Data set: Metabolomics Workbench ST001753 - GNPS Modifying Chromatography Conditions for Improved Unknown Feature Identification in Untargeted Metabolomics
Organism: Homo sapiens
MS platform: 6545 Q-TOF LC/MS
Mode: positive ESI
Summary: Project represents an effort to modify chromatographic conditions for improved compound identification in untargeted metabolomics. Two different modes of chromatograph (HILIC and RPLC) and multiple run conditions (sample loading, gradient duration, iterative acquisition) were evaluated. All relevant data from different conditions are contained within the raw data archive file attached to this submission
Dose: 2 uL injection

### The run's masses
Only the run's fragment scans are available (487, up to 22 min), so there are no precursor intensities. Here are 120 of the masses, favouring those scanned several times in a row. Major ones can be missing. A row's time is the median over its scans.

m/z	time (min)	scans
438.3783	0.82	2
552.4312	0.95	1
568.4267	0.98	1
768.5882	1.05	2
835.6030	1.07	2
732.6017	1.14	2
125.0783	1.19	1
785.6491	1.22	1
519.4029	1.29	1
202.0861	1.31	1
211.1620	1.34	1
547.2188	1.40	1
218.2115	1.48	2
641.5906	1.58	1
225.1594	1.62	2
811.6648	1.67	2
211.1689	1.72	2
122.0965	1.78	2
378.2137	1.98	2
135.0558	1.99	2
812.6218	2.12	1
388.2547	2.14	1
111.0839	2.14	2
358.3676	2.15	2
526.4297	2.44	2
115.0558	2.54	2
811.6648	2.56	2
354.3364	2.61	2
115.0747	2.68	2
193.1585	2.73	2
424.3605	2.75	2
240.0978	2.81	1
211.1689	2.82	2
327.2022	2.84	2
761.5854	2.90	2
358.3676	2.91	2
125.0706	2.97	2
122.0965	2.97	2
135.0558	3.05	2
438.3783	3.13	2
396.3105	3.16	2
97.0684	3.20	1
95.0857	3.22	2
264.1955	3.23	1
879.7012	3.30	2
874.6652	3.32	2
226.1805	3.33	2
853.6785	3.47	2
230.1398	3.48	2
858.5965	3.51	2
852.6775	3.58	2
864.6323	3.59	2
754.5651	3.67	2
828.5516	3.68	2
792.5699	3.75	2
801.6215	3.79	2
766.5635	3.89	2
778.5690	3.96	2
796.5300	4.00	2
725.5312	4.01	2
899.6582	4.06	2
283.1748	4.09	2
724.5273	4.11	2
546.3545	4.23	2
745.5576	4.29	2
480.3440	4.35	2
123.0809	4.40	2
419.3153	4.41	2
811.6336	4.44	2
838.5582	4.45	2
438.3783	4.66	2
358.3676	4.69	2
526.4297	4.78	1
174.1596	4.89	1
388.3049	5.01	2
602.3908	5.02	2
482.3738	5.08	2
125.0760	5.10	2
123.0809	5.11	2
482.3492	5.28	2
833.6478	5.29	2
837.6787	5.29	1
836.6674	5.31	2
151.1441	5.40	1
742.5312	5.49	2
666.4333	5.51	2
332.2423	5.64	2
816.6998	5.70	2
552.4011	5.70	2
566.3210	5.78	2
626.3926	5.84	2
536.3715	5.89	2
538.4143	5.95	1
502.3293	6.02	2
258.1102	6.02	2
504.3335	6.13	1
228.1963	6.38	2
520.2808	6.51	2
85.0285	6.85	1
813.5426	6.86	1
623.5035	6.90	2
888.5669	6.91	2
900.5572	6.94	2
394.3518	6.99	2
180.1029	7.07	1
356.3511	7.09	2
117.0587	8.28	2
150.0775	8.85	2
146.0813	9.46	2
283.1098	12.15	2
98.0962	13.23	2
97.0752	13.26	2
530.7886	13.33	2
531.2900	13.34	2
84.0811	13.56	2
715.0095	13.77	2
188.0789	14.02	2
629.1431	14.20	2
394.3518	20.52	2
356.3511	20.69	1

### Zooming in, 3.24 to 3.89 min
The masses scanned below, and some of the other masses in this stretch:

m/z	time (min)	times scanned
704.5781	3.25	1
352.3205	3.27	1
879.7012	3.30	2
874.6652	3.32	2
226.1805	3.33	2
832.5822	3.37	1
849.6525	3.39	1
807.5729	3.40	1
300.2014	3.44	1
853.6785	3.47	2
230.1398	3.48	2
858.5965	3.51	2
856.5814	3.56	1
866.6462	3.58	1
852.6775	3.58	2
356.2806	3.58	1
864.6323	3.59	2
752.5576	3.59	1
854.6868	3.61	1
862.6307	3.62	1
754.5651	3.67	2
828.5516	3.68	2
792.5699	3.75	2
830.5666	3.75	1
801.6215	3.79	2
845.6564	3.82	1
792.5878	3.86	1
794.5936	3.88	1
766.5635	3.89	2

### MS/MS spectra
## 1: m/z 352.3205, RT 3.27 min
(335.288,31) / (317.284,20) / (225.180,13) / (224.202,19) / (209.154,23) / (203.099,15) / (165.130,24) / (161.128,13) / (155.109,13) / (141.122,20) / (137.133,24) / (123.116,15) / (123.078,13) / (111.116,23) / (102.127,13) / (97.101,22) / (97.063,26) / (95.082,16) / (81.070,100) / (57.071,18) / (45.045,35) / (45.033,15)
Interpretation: Best ion formula, uncertain: C22H42NO2+.

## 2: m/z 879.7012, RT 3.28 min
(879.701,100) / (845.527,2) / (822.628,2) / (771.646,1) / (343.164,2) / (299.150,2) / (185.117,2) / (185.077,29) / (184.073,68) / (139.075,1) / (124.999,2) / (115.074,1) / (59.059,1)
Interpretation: Likely the lipid PC O-44:5 (C52H96NO7P, [M+H]+). What was isolated is the M+1 isotope of that ion.

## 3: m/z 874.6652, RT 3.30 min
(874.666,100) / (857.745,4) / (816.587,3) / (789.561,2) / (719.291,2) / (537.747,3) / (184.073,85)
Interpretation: Lipid: PC O-44:7 (C52H92NO7P, [M+H]+).
Peak assignments: 874.666 C52H93NO7P+ (precursor); 184.073 C5H15NO4P+

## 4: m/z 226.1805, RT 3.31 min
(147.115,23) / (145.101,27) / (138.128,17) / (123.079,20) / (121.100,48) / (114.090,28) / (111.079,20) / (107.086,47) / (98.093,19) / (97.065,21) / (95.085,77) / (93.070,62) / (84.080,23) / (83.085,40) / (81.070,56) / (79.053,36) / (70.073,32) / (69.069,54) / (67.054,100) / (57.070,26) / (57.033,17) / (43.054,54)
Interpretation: Composition C13H24NO2+; not identified further.
Peak assignments: 145.101 C11H13+; 138.128 C9H16N+ loss of C4H8O2; 123.079 C8H11O+; 111.079 C7H11O+; 107.086 C8H11+; 97.065 C6H9O+; 95.085 C7H11+; 93.070 C7H9+; 84.080 C5H10N+; 83.085 C6H11+; 81.070 C6H9+; 79.053 C6H7+; 69.069 C5H9+; 67.054 C5H7+; 57.070 C4H9+; 57.033 C3H5O+; 43.054 C3H7+

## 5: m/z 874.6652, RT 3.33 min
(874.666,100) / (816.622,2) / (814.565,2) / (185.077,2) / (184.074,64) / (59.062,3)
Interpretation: Level 3: PC O-44:7 | C52H92NO7P | [M+H]+.
Peak assignments: 874.666 C52H93NO7P+ (precursor); 184.074 C5H15NO4P+

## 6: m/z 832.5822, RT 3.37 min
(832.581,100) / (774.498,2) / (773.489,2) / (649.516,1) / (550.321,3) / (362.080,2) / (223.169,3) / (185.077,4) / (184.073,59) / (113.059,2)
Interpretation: Level 3: PC 40:7 | C48H82NO8P | [M+H]+.
Peak assignments: 832.581 C48H83NO8P+ (precursor); 223.169 C14H23O2+; 184.073 C5H15NO4P+

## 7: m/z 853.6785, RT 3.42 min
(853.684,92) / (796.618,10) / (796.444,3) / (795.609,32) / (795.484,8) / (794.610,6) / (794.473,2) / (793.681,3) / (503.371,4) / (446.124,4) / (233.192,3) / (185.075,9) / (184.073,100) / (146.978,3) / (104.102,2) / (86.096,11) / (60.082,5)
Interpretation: Best ion formula, uncertain: C49H94N2O7P+.
Peak assignments: 853.684 C49H94N2O7P+ (precursor); 796.618 C46H87NO7P+ loss of C3H7N; 795.609 C46H86NO7P+•; 794.610 C46H85NO7P+ loss of C3H9N; 184.073 C5H15NO4P+; 86.096 C5H12N+; 60.082 C3H10N+

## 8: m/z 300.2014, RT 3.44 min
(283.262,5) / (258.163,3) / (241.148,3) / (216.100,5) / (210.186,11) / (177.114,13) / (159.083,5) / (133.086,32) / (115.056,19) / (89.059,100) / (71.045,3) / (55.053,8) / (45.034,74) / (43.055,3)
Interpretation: [M+NH4]+ of C12H26O7; probably Hexaethylene glycol, OCCOCCOCCOCCOCCOCCO or a near isomer.
Chance of each structure for C12H26O7 [M+NH4]+: Hexaethylene glycol, OCCOCCOCCOCCOCCOCCO (0.44); other (0.56)
Peak assignments: 133.086 C6H13O3+; 89.059 C4H9O2+; 55.053 C4H7+; 45.034 C2H5O+

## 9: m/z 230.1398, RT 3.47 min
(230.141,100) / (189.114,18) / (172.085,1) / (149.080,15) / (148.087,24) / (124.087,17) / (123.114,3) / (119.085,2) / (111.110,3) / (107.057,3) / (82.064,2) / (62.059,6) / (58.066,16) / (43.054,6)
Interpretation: Composition C12H16N5+; not identified further. Class: Diazines.
Peak assignments: 230.141 C12H16N5+ (precursor); 189.114 C10H13N4+ loss of C2H3N; 148.087 C8H10N3+ loss of C4H6N2; 124.087 C6H10N3+; 119.085 C9H11+; 58.066 C3H8N+; 43.054 C3H7+

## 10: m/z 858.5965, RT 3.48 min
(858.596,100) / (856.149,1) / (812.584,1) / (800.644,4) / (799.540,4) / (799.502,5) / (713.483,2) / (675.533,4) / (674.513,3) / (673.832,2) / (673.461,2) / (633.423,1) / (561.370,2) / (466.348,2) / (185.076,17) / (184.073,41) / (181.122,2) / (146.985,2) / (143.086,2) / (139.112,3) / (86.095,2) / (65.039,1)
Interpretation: Ion C50H85NO8P+, likely [M+H]+ of C50H84NO8P; structure open.
Peak assignments: 858.596 C50H85NO8P+ (precursor); 673.461 C40H66O6P+; 561.370 C33H54O5P+; 466.348 C34H44N+; 184.073 C5H15NO4P+; 181.122 C11H17O2+; 146.985 C4H4O4P+; 143.086 C11H11+; 139.112 C9H15O+; 86.095 C5H12N+

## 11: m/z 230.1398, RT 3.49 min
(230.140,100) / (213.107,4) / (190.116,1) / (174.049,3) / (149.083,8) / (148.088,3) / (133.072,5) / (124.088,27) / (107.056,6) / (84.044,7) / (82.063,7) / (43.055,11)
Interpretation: Composition C12H16N5+; not identified further. A better scan would help confirm this.

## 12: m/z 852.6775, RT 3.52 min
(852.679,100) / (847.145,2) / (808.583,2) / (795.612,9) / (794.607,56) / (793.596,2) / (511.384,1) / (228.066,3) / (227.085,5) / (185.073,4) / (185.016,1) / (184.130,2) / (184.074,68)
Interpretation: Ion C50H95NO7P+, likely [M+H]+ of C50H94NO7P; structure open.
Peak assignments: 852.679 C50H95NO7P+ (precursor); 794.607 C46H85NO7P+ loss of C4H10; 228.066 C13H10NO3+; 227.085 C18H11+; 184.074 C5H15NO4P+

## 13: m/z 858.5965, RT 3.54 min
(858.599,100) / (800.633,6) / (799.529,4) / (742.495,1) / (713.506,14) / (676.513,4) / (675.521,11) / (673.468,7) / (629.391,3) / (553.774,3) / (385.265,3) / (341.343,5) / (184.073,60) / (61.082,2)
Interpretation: Best ion formula, uncertain: C50H85NO8P+.
Peak assignments: 858.599 C50H85NO8P+ (precursor); 799.529 C47H76O8P+ loss of C3H9N; 341.343 C22H45O2+; 184.073 C5H15NO4P+

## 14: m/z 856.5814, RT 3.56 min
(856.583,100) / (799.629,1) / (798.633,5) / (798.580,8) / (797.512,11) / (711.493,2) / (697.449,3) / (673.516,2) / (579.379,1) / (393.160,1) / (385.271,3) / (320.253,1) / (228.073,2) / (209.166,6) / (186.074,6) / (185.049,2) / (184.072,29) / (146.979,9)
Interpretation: Best ion formula, uncertain: C50H83NO8P+.
Peak assignments: 856.583 C50H83NO8P+ (precursor); 798.580 C48H81NO6P+ loss of C2H2O2; 797.512 C47H74O8P+ loss of C3H9N; 579.379 C33H56O6P+; 393.160 C24H26O3P+

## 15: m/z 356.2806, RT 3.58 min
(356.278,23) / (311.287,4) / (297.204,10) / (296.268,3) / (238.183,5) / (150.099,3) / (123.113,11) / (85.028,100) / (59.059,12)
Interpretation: Best ion formula, uncertain: C20H38NO4+.
Peak assignments: 356.278 C20H38NO4+ (precursor); 297.204 C17H29O4+ loss of C3H9N; 85.028 C4H5O2+

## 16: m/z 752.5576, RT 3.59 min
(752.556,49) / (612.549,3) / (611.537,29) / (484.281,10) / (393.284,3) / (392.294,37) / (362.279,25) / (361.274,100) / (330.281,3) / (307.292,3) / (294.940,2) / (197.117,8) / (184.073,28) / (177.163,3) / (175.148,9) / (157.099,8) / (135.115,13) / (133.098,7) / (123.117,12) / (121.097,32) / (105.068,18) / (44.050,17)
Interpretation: Composition C43H79NO7P+; not identified further.
Peak assignments: 752.556 C43H79NO7P+ (precursor); 611.537 C41H71O3+; 484.281 C25H43NO6P+; 361.274 C23H37O3+; 197.117 C11H17O3+; 184.073 C5H15NO4P+; 175.148 C13H19+; 123.117 C9H15+; 44.050 C2H6N+

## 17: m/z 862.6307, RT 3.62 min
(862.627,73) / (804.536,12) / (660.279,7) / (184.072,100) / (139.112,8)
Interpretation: Lipid: PC 42:6 (C50H88NO8P, [M+H]+).
Peak assignments: 862.627 C50H89NO8P+ (precursor); 184.072 C5H15NO4P+; 139.112 C9H15O+

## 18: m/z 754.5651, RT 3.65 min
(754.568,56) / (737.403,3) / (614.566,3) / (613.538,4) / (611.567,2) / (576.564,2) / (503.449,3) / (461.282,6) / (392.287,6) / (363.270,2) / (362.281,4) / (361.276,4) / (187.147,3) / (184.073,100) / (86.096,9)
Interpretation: Best ion formula, uncertain: C43H79NO7P+. What was isolated is the M+2 isotope of that ion.

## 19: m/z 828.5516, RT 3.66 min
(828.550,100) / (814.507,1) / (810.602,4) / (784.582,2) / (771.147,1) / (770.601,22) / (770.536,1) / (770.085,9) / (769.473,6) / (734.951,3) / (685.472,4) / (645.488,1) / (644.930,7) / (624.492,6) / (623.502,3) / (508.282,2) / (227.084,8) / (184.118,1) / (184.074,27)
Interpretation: Ion C48H79NO8P+, likely [M+H]+ of C48H78NO8P; structure open.

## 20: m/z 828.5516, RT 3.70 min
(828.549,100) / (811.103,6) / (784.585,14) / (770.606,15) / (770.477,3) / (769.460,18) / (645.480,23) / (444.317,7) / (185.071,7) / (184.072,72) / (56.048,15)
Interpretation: Lipid: PC 40:9 (C48H78NO8P, [M+H]+).
Peak assignments: 828.549 C48H79NO8P+ (precursor); 184.072 C5H15NO4P+

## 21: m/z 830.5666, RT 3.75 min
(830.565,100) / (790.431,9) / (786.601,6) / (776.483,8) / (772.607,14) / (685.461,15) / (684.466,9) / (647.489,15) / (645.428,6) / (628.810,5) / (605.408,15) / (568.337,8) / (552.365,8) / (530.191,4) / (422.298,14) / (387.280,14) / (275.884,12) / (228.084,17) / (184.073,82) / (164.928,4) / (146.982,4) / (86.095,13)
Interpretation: Best ion formula, uncertain: C48H81NO8P+. Class: Glycerophospholipids.
Peak assignments: 830.565 C48H81NO8P+ (precursor); 685.461 C41H66O6P+; 684.466 C45H65O3P+•; 645.428 C38H62O6P+; 568.337 C30H51NO7P+; 184.073 C5H15NO4P+

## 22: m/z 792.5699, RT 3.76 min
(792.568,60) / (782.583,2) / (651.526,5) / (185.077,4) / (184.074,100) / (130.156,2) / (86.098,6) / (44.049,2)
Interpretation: Ion C42H83NO10P+, likely [M+H]+ of C42H82NO10P; structure open. Class: Glycerophospholipids. A better scan would help confirm this.
Peak assignments: 792.568 C42H83NO10P+ (precursor); 184.074 C5H15NO4P+

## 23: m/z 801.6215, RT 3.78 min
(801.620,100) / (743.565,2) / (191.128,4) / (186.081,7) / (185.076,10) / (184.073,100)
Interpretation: Best ion formula, uncertain: C45H87NO8P+.

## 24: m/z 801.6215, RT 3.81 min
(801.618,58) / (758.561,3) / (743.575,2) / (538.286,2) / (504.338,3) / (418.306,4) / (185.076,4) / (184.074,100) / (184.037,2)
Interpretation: Best ion formula, uncertain: C45H87NO8P+.

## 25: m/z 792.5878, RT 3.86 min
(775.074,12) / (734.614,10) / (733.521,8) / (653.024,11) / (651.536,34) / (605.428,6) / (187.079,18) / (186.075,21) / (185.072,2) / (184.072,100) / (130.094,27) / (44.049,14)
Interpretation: Best ion formula, uncertain: C46H83NO7P+.
Peak assignments: 733.521 C43H74O7P+ loss of C3H9N; 44.049 C2H6N+

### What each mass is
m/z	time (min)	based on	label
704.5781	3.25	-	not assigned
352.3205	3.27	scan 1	tentatively C22H42NO2+
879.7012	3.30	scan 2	perhaps an isotope peak of C52H97NO7P+
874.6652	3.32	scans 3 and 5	PC O-44:7, C52H92NO7P [M+H]+
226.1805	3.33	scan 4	C13H24NO2+
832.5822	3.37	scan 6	PC 40:7, C48H82NO8P [M+H]+
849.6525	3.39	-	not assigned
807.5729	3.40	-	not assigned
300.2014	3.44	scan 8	likely Hexaethylene glycol or an isomer, C12H26O7 [M+NH4]+, usually a lab contaminant
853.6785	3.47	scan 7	tentatively C49H94N2O7P+
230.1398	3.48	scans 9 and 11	C12H16N5+
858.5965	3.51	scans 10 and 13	probably C50H84NO8P [M+H]+
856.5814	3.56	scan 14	tentatively C50H83NO8P+
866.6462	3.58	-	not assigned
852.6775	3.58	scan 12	probably C50H94NO7P [M+H]+
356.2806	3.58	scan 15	tentatively C20H38NO4+
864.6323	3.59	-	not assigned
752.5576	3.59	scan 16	C43H79NO7P+
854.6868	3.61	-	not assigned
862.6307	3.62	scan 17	PC 42:6, C50H88NO8P [M+H]+
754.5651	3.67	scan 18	perhaps an isotope peak of C43H79NO7P+
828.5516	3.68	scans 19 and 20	PC 40:9, C48H78NO8P [M+H]+
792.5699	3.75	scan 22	probably C42H82NO10P [M+H]+
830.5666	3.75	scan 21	tentatively C48H81NO8P+
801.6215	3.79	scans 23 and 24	perhaps an isotope peak of C45H87NO8P+
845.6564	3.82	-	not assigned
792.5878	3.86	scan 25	tentatively C46H83NO7P+
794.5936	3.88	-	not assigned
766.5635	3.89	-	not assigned